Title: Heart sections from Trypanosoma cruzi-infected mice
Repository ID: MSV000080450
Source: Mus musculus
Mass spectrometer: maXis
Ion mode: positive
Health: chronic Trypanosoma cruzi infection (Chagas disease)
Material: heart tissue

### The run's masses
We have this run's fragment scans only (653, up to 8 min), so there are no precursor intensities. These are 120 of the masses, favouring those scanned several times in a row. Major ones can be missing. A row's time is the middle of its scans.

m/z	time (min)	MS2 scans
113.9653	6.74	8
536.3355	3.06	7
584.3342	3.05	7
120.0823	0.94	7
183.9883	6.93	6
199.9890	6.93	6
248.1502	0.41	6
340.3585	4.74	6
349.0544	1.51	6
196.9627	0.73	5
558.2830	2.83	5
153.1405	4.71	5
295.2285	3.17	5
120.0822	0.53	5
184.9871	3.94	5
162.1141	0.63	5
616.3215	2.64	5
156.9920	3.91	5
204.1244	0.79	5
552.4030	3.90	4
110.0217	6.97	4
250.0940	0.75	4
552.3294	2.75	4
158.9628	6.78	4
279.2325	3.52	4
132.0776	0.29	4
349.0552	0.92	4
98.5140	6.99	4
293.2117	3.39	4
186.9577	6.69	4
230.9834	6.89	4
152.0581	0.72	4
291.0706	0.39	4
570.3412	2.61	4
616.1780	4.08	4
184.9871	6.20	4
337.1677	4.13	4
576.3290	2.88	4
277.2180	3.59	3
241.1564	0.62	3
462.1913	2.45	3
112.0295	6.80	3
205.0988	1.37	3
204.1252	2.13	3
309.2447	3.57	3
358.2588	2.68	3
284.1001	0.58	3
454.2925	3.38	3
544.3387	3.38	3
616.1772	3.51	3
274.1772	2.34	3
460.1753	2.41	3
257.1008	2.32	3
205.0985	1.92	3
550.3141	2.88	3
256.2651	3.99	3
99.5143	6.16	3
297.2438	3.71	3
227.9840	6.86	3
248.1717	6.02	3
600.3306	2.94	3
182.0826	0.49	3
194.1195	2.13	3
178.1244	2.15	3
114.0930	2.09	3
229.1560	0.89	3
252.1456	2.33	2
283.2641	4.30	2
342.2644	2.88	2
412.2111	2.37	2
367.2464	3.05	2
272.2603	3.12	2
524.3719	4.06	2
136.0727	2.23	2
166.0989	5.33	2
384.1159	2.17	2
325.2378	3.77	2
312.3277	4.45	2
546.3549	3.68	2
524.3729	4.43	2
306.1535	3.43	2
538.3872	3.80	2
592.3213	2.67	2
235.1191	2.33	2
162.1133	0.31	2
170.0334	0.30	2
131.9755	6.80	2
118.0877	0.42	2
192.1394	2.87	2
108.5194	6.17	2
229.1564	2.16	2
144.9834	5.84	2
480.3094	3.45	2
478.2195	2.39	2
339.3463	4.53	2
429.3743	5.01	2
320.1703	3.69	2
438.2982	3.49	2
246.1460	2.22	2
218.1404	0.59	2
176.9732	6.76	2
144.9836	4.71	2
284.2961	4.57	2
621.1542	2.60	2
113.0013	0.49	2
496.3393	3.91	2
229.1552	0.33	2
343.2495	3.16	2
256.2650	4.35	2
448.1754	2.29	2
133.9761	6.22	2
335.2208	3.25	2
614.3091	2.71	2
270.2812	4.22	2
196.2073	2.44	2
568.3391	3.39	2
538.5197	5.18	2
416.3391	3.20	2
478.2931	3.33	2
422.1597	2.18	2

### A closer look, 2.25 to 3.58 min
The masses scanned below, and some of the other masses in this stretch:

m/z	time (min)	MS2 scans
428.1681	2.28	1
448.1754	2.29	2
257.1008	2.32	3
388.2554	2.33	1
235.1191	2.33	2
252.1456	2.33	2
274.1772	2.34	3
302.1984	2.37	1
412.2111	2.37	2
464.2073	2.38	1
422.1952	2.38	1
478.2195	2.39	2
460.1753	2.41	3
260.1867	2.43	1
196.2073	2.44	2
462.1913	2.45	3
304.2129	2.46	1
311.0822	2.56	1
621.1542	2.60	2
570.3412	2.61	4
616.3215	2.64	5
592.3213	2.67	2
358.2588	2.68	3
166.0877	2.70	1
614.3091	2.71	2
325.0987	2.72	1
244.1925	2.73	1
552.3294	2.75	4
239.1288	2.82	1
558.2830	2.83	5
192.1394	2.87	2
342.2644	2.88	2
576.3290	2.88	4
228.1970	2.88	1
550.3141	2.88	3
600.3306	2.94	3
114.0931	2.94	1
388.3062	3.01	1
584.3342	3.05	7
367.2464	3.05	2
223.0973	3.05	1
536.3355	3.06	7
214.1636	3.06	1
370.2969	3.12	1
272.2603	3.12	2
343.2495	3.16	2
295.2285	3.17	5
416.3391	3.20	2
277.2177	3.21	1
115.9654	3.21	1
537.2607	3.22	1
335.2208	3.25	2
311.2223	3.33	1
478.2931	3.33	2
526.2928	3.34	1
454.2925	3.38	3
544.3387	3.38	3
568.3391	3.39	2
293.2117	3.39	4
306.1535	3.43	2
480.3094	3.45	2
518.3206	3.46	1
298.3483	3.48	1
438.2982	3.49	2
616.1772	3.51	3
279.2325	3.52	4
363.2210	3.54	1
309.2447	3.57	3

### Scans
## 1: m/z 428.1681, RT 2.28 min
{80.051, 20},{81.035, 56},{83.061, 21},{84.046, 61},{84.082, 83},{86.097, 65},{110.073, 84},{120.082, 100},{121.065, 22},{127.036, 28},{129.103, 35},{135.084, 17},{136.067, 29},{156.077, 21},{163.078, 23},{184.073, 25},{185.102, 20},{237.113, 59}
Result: By mass alone: 86.097 C5H12N+, 84.082 C5H10N+, 84.046 C4H6NO+, 80.051 C5H6N+. Formula: undetermined. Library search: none.

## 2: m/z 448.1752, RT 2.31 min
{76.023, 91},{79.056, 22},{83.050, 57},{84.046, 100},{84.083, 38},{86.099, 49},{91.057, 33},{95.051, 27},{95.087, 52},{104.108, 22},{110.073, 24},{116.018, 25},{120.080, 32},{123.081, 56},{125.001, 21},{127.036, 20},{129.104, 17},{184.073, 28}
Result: Composition C18H30N3O8S+; not identified further.
Peak assignments:
  76.023 C2H6NS+
  79.056 C6H7+
  83.050 C5H7O+
  84.046 C4H6NO+
  84.083 C5H10N+
  86.099 C5H12N+
  95.051 C6H7O+
  95.087 C7H11+
  104.108 C5H14NO+
  110.073 C5H8N3+
  116.018 C4H6NOS+
  120.080 C8H10N+
  123.081 C8H11O+
  129.104 C6H13N2O+

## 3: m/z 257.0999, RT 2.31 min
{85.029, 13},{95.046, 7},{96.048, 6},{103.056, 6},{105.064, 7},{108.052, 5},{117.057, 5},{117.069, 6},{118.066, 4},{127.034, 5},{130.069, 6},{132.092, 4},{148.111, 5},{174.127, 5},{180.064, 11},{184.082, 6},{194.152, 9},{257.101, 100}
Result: Tentative composition C10H18NaO6+. Another ion of the same compound would help confirm this.

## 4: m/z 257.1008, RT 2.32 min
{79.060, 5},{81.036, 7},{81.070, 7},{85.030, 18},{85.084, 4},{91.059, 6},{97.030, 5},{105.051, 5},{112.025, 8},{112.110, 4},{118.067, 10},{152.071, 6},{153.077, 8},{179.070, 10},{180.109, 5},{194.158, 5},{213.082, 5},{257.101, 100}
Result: Losses from the precursor: C6H8O6 to 81.070. By mass alone: 85.030 C4H5O2+. Formula: undetermined. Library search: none.

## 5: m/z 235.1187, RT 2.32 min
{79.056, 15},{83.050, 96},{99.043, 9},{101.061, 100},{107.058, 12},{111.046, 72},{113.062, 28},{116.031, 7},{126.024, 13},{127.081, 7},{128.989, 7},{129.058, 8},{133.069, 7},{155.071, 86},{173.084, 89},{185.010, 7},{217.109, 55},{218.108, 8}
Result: [M+H]+ of C10H18O6; best candidate, uncertain: bis(2-hydroxyethyl) hexanedioate, O=C(CCCCC(=O)OCCO)OCCO.
Peak assignments:
  79.056 C6H7+
  83.050 C5H7O+ (C5H12O5 lost)
  101.061 C5H9O2+ (C5H10O4 lost)
  111.046 C6H7O2+
  113.062 C6H9O2+ (C4H10O4 lost)
  129.058 C6H9O3+ (C4H10O3 lost)
  155.071 C8H11O3+
  173.084 C8H13O4+ (C2H6O2 lost)
  217.109 C10H17O5+ (H2O lost)
Chance of each structure for C10H18O6 [M+H]+:
  bis(2-hydroxyethyl) hexanedioate, O=C(CCCCC(=O)OCCO)OCCO: 0.68
  other: 0.32

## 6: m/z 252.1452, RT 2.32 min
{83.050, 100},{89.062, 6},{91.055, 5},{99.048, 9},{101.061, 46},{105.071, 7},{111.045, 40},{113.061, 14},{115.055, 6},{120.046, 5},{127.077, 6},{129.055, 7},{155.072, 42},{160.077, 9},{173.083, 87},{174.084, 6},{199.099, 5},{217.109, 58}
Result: Elutes with scan 5, and together they fit one molecule, C10H18O6, as [M+H]+ there and [M+NH4]+ here. [M+NH4]+ of C10H18O6; best candidate, uncertain: bis(2-hydroxyethyl) hexanedioate, O=C(CCCCC(=O)OCCO)OCCO.
Peak assignments:
  83.050 C5H7O+
  89.062 C4H9O2+ (C6H13NO4 lost)
  91.055 C7H7+
  101.061 C5H9O2+ (C5H13NO4 lost)
  105.071 C8H9+
  111.045 C6H7O2+
  113.061 C6H9O2+
  115.055 C9H7+
  127.077 C7H11O2+
  129.055 C6H9O3+
  155.072 C8H11O3+
  173.083 C8H13O4+
  199.099 C10H15O4+ (2 H2O + NH3 lost)
  217.109 C10H17O5+ (H2O + NH3 lost)
Chance of each structure for C10H18O6 [M+NH4]+:
  bis(2-hydroxyethyl) hexanedioate, O=C(CCCCC(=O)OCCO)OCCO: 0.52
  other: 0.48

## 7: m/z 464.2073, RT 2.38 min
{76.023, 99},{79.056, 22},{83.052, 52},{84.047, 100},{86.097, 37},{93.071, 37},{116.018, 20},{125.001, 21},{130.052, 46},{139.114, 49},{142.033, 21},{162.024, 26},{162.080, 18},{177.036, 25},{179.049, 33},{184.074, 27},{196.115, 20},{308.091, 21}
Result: C19H34N3O8S+; most likely C19H33N3O8S as [M+H]+. No structure assigned.
Peak assignments:
  76.023 C2H6NS+
  79.056 C6H7+
  84.047 C4H6NO+
  86.097 C5H12N+
  93.071 C7H9+
  116.018 C4H6NOS+
  130.052 C5H8NO3+
  139.114 C9H15O+
  142.033 C6H8NOS+
  162.024 C5H8NO3S+
  308.091 C10H18N3O6S+ (C9H16O2 lost)

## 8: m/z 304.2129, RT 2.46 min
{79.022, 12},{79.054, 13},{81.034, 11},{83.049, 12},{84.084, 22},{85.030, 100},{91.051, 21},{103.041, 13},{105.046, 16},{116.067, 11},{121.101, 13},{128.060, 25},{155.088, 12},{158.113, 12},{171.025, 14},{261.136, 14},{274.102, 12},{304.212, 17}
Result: Lipid: CAR 8:0;O (C15H29NO5, [M+H]+). Only the carbons, unsaturation and extra oxygens of the chain are known.
Peak assignments:
  79.054 C6H7+
  81.034 C5H5O+
  83.049 C5H7O+
  85.030 C4H5O2+
  103.041 C4H7O3+
  121.101 C9H13+
  155.088 C12H11+
  304.212 C15H30NO5+ precursor

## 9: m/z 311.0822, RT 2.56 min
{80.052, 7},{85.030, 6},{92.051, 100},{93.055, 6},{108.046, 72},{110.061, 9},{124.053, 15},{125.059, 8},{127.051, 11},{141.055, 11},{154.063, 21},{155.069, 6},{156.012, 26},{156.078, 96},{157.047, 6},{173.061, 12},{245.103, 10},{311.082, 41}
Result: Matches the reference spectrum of Sulfadimethoxine. Formula C12H14N4O4S, ion [M+H]+, structure COc1cc(NS(=O)(=O)c2ccc(N)cc2)nc(OC)n1.
Peak assignments:
  80.052 C5H6N+
  92.051 C6H6N+ from *c1ccc(N)cc1
  108.046 C6H6NO+
  124.053 C5H6N3O+ (C7H9NO3S lost)
  127.051 C5H7N2O2+ (C7H8N2O2S lost)
  141.055 C7H9O3+ (C5H6N4OS lost)
  154.063 C6H8N3O2+ from *Nc1cc(OC)nc(OC)n1
  156.012 C6H6NO2S+ from *S(=O)(=O)c1ccc(N)cc1
  156.078 C6H10N3O2+ from *Nc1cc(OC)nc(OC)n1
  311.082 C12H15N4O4S+ precursor

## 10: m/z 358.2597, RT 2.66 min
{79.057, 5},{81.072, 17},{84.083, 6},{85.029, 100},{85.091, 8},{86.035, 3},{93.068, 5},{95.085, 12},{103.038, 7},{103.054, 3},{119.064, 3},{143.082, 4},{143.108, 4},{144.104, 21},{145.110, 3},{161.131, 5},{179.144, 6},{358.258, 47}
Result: acylcarnitine; CAR 12:1;O; C19H35NO5; [M+H]+.
Peak assignments:
  79.057 C6H7+
  81.072 C6H9+
  84.083 C5H10N+
  85.029 C4H5O2+
  95.085 C7H11+
  103.038 C4H7O3+
  144.104 C7H14NO2+
  179.144 C12H19O+ (C7H17NO4 lost)

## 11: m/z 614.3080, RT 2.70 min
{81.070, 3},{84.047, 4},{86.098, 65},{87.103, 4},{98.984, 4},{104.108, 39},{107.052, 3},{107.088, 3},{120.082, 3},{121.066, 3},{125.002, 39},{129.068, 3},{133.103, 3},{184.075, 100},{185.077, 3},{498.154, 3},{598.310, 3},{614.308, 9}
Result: Composition C28H50NNaO10P+; not identified further. Another ion of the same compound would help confirm this.
Peak assignments:
  86.098 C5H12N+
  104.108 C5H14NO+
  614.308 C28H50NNaO10P+ precursor

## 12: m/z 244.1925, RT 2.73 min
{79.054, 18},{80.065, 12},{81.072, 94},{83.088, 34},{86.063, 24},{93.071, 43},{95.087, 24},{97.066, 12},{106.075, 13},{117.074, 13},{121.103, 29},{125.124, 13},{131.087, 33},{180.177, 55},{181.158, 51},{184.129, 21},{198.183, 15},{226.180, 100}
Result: C13H26NO3+; most likely C13H25NO3 as [M+H]+. No structure assigned.
Peak assignments:
  79.054 C6H7+
  81.072 C6H9+ (C7H17NO3 lost)
  83.088 C6H11+ (C7H15NO3 lost)
  86.063 C4H8NO+ (C9H18O2 lost)
  93.071 C7H9+
  95.087 C7H11+ (C6H15NO3 lost)
  97.066 C6H9O+ (C7H17NO2 lost)
  121.103 C9H13+
  131.087 C10H11+
  180.177 C12H22N+ (CH2O2 + H2O lost)
  226.180 C13H24NO2+ (H2O lost)
Chance of each structure for C13H25NO3 [M+H]+:
  N-Undecanoylglycine, CCCCCCCCCCC(=O)NCC(=O)O: 0.15
  other: 0.85

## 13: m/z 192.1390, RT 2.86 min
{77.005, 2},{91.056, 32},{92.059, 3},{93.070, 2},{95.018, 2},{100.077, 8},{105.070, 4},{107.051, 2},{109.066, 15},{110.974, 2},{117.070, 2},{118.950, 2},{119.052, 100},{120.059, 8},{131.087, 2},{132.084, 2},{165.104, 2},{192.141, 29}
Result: Composition C12H18NO+; not identified further.
Peak assignments:
  91.056 C7H7+ (C5H11NO lost)
  100.077 C5H10NO+ (C7H8 lost)
  109.066 C7H9O+ (C5H9N lost)
  119.052 C8H7O+ (C4H11N lost)
  192.141 C12H18NO+ precursor

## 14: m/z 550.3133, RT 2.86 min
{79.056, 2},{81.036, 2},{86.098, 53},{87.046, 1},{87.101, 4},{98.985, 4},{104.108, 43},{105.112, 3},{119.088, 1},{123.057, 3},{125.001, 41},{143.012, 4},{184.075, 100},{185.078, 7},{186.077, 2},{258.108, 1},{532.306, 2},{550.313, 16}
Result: Composition C26H49NO9P+; not identified further.
Peak assignments:
  86.098 C5H12N+
  98.985 H4O4P+
  104.108 C5H14NO+
  125.001 C2H6O4P+
  184.075 C5H15NO4P+

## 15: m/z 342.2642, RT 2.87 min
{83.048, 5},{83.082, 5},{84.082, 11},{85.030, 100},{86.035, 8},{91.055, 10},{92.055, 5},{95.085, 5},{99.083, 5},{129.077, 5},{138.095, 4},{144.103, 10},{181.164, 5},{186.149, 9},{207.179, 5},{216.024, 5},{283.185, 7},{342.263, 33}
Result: Composition C19H36NO4+; not identified further. Class: Fatty Acyls.
Peak assignments:
  84.082 C5H10N+
  85.030 C4H5O2+
  91.055 C7H7+
  95.085 C7H11+
  99.083 C6H11O+
  144.103 C7H14NO2+ (C12H22O2 lost)
  186.149 C10H20NO2+ (C9H16O2 lost)
  207.179 C14H23O+ (C5H13NO3 lost)

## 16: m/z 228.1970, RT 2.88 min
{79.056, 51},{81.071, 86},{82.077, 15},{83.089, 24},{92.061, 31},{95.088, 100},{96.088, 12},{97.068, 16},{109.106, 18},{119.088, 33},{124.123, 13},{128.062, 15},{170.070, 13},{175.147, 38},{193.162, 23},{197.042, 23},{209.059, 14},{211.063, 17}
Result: Composition C13H26NO2+; not identified further.
Peak assignments:
  79.056 C6H7+
  81.071 C6H9+ (C7H17NO2 lost)
  95.088 C7H11+ (C6H15NO2 lost)
  119.088 C9H11+
  193.162 C13H21O+ (H2O + NH3 lost)

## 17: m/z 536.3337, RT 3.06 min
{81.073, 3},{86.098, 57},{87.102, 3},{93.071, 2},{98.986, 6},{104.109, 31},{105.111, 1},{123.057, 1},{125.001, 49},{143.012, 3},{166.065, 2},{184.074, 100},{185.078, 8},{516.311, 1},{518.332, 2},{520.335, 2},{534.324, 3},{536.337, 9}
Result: C26H51NO8P+; most likely C26H50NO8P as [M+H]+. No structure assigned.
Peak assignments:
  86.098 C5H12N+
  98.986 H4O4P+
  104.109 C5H14NO+
  125.001 C2H6O4P+
  184.074 C5H15NO4P+
  536.337 C26H51NO8P+ precursor

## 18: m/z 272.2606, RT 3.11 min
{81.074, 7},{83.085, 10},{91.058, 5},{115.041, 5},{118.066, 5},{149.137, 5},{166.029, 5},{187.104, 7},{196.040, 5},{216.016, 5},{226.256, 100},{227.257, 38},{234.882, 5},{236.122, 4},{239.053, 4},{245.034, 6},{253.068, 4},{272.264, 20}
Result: Composition C16H34NO2+; not identified further. This scan alone may not settle the call.
Peak assignments:
  83.085 C6H11+ (C10H23NO2 lost)
  226.256 C15H32N+ (CH2O2 lost)
  272.264 C16H34NO2+ precursor

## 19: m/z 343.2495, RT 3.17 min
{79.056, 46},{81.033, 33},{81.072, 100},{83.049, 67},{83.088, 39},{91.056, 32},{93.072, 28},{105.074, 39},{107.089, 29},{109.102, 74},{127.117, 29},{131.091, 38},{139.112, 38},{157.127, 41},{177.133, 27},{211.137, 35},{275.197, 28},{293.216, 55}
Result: Tentative composition C19H35O5+.
Peak assignments:
  79.056 C6H7+
  81.033 C5H5O+
  81.072 C6H9+
  83.049 C5H7O+
  83.088 C6H11+
  91.056 C7H7+
  93.072 C7H9+
  109.102 C8H13+
  139.112 C9H15O+
  211.137 C12H19O3+ (C7H16O2 lost)
  293.216 C18H29O3+
Chance of each structure for C19H34O5 [M+H]+:
  CCC1C(O)CC(O)C1C=CC(O)CCCCCCCC(=O)OC: 0.07
  13-Hydroxy-9-methoxy-10-oxo-11-octadecenoic acid, CCCCCC(O)C=CC(=O)C(CCCCCCCC(=O)O)OC: 0.03
  other: 0.90

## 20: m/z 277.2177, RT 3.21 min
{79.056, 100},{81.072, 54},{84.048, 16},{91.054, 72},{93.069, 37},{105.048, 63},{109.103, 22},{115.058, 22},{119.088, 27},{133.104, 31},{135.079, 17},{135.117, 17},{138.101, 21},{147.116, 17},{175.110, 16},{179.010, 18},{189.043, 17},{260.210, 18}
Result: Tentative composition C18H29O2+.
Peak assignments:
  79.056 C6H7+ (C12H22O2 lost)
  81.072 C6H9+ (C12H20O2 lost)
  91.054 C7H7+ (C11H22O2 lost)
  93.069 C7H9+ (C11H20O2 lost)
  109.103 C8H13+ (C10H16O2 lost)
  119.088 C9H11+ (C9H18O2 lost)
  133.104 C10H13+ (C8H16O2 lost)
  135.117 C10H15+ (C8H14O2 lost)

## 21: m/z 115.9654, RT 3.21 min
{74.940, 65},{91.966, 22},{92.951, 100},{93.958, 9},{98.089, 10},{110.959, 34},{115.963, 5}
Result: Reads as inorganic or metal-containing ion.

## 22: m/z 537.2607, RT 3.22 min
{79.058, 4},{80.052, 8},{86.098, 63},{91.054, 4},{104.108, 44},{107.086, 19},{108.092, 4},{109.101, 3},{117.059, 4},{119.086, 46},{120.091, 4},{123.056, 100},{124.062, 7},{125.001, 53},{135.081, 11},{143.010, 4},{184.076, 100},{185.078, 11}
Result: By mass alone: 104.108 C5H14NO+, 86.098 C5H12N+, 80.052 C5H6N+. Formula: undetermined. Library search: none.

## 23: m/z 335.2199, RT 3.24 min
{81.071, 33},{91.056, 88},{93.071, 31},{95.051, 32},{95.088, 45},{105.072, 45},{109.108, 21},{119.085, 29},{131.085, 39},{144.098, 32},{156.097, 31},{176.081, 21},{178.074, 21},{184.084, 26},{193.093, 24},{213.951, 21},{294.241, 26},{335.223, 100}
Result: Tentative composition C20H31O4+.

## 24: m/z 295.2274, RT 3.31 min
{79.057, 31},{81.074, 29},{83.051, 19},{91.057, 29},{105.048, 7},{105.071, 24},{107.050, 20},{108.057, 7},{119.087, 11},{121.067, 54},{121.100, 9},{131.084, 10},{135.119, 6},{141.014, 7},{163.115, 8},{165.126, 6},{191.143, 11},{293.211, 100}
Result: C18H31O3+; most likely C18H30O3 as [M+H]+. No structure assigned.

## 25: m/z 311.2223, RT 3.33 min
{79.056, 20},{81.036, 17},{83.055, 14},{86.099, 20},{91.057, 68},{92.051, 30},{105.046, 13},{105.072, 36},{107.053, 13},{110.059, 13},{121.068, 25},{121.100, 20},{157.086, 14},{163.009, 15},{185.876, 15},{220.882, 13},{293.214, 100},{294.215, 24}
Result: Tentative composition C18H31O4+.

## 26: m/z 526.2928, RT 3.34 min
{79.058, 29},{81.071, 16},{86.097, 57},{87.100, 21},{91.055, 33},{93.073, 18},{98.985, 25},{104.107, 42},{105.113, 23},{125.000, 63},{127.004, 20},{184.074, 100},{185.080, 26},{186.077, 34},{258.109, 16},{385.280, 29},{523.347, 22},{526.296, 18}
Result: Tentative composition C27H45NO7P+.
Peak assignments:
  81.071 C6H9+
  86.097 C5H12N+
  91.055 C7H7+
  93.073 C7H9+
  98.985 H4O4P+
  104.107 C5H14NO+
  125.000 C2H6O4P+
  184.074 C5H15NO4P+
  186.077 C8H12NO4+
  385.280 C25H37O3+ (C2H8NO4P lost)
  526.296 C27H45NO7P+ precursor

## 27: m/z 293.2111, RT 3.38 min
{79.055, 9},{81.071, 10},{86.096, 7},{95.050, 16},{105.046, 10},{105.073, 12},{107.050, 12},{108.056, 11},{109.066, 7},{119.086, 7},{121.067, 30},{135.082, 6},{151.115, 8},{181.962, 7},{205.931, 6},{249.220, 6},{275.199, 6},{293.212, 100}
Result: By mass alone: 86.096 C5H12N+. Formula: undetermined. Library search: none.

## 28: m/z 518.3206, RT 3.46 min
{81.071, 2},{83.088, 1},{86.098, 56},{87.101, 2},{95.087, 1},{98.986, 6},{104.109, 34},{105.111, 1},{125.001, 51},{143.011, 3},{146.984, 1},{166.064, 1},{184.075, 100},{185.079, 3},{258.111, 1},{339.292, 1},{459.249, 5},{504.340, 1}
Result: Tentative composition C24H50NNaO7P+. This scan alone may not settle the call.
Peak assignments:
  86.098 C5H12N+
  104.109 C5H14NO+
  459.249 C21H41NaO7P+ (C3H9N lost)

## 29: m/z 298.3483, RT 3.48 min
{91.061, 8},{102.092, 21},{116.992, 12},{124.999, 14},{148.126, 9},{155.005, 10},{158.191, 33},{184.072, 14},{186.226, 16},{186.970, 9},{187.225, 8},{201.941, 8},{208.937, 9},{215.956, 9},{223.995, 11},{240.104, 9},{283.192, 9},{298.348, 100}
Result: By mass alone: 158.191 C10H24N+. Formula: undetermined. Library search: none.

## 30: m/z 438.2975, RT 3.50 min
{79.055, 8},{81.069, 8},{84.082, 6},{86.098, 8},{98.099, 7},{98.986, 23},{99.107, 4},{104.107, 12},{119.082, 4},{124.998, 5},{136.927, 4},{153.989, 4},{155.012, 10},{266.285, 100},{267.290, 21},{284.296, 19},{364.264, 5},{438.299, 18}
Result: Likely the lipid LPE O-16:1 (C21H44NO6P, [M+H]+).
Peak assignments:
  79.055 C6H7+
  81.069 C6H9+
  84.082 C5H10N+
  86.098 C5H12N+
  98.099 C6H12N+
  98.986 H4O4P+
  104.107 C5H14NO+
  155.012 C3H8O5P+
  266.285 C18H36N+ (C3H9O6P lost)
  284.296 C18H38NO+ (C3H7O5P lost)
  364.264 C18H39NO4P+ (C3H6O2 lost)
  438.299 C21H45NO6P+ precursor

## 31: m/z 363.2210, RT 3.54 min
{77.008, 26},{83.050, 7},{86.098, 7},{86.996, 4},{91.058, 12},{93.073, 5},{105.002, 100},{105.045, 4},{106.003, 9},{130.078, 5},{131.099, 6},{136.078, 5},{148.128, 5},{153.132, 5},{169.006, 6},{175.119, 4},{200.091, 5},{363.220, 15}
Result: Tentative composition C21H31O5+. This scan alone may not settle the call. Some main peaks are unassigned, so the spectrum may be mixed.

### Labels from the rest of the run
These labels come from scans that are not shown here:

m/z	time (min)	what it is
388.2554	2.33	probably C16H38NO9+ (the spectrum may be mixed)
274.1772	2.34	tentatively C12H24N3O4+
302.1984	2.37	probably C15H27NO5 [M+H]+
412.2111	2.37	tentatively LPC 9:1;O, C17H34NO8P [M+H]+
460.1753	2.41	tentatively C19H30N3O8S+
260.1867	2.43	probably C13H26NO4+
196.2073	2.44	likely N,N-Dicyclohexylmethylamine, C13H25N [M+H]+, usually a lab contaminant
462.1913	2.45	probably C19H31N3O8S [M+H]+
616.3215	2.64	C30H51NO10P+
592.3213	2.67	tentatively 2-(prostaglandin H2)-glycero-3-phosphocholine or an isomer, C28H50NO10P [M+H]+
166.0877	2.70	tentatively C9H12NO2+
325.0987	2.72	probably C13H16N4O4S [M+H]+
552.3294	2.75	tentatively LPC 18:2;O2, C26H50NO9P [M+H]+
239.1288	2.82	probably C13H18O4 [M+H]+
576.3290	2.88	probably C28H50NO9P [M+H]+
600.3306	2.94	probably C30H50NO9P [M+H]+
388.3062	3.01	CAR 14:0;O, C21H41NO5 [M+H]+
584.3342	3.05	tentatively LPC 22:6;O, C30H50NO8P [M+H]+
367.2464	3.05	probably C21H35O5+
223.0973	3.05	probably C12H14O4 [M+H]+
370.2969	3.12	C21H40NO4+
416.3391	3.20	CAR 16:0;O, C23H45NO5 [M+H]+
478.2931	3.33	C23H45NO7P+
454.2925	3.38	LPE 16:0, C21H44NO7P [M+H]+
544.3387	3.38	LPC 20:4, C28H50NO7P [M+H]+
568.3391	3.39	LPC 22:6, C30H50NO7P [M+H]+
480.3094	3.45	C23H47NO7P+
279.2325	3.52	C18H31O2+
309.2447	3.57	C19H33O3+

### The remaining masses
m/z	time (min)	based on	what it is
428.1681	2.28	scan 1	no label
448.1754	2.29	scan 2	C18H30N3O8S+
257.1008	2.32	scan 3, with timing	probably [M+Na]+ of the molecule that gives 235.1191 (tentatively bis(2-hydroxyethyl) hexanedioate), usually a lab contaminant
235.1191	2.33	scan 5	tentatively bis(2-hydroxyethyl) hexanedioate, C10H18O6 [M+H]+, usually a lab contaminant
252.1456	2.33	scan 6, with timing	probably [M+NH4]+ of the molecule that gives 235.1191 (tentatively bis(2-hydroxyethyl) hexanedioate), usually a lab contaminant
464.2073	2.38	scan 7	probably C19H33N3O8S [M+H]+
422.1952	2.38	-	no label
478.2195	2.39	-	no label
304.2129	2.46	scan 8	CAR 8:0;O, C15H29NO5 [M+H]+
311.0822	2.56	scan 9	putatively Sulfadimethoxine, C12H14N4O4S [M+H]+, often an added standard
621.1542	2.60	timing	probably [2M+H]+ of the molecule that gives 311.0822 (putatively Sulfadimethoxine), often an added standard
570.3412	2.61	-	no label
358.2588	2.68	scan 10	CAR 12:1;O, C19H35NO5 [M+H]+
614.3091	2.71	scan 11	probably C28H50NNaO10P+
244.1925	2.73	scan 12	probably C13H25NO3 [M+H]+
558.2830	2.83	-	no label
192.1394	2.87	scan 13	C12H18NO+
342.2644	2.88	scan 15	C19H36NO4+
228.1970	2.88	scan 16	C13H26NO2+
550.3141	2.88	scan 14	C26H49NO9P+
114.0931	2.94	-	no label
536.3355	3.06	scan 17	probably C26H50NO8P [M+H]+
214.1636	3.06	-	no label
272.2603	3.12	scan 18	probably C16H34NO2+
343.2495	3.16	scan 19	tentatively C19H35O5+
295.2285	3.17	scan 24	probably C18H30O3 [M+H]+
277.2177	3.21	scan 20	tentatively C18H29O2+
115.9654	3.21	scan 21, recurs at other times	probably an inorganic or metal-containing ion (perhaps background, or a peak's tail)
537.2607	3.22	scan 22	no label
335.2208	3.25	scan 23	tentatively C20H31O4+
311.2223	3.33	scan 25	tentatively C18H31O4+
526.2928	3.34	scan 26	tentatively C27H45NO7P+
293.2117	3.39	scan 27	no label
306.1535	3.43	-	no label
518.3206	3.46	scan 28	tentatively C24H50NNaO7P+
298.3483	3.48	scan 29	no label
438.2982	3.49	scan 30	likely LPE O-16:1, C21H44NO6P [M+H]+
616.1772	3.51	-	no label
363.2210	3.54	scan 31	tentatively C21H31O5+ (the spectrum may be mixed)

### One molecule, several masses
- At 2.33 min, 3 masses probably come from one molecule, tentatively bis(2-hydroxyethyl) hexanedioate (C10H18O6), usually a lab contaminant: 235.1191 [M+H]+, 257.1008 [M+Na]+ and 252.1456 [M+NH4]+.
- At 2.56 min, 2 masses probably come from one molecule, putatively Sulfadimethoxine (C12H14N4O4S), often an added standard: 311.0822 [M+H]+ and 621.1542 [2M+H]+.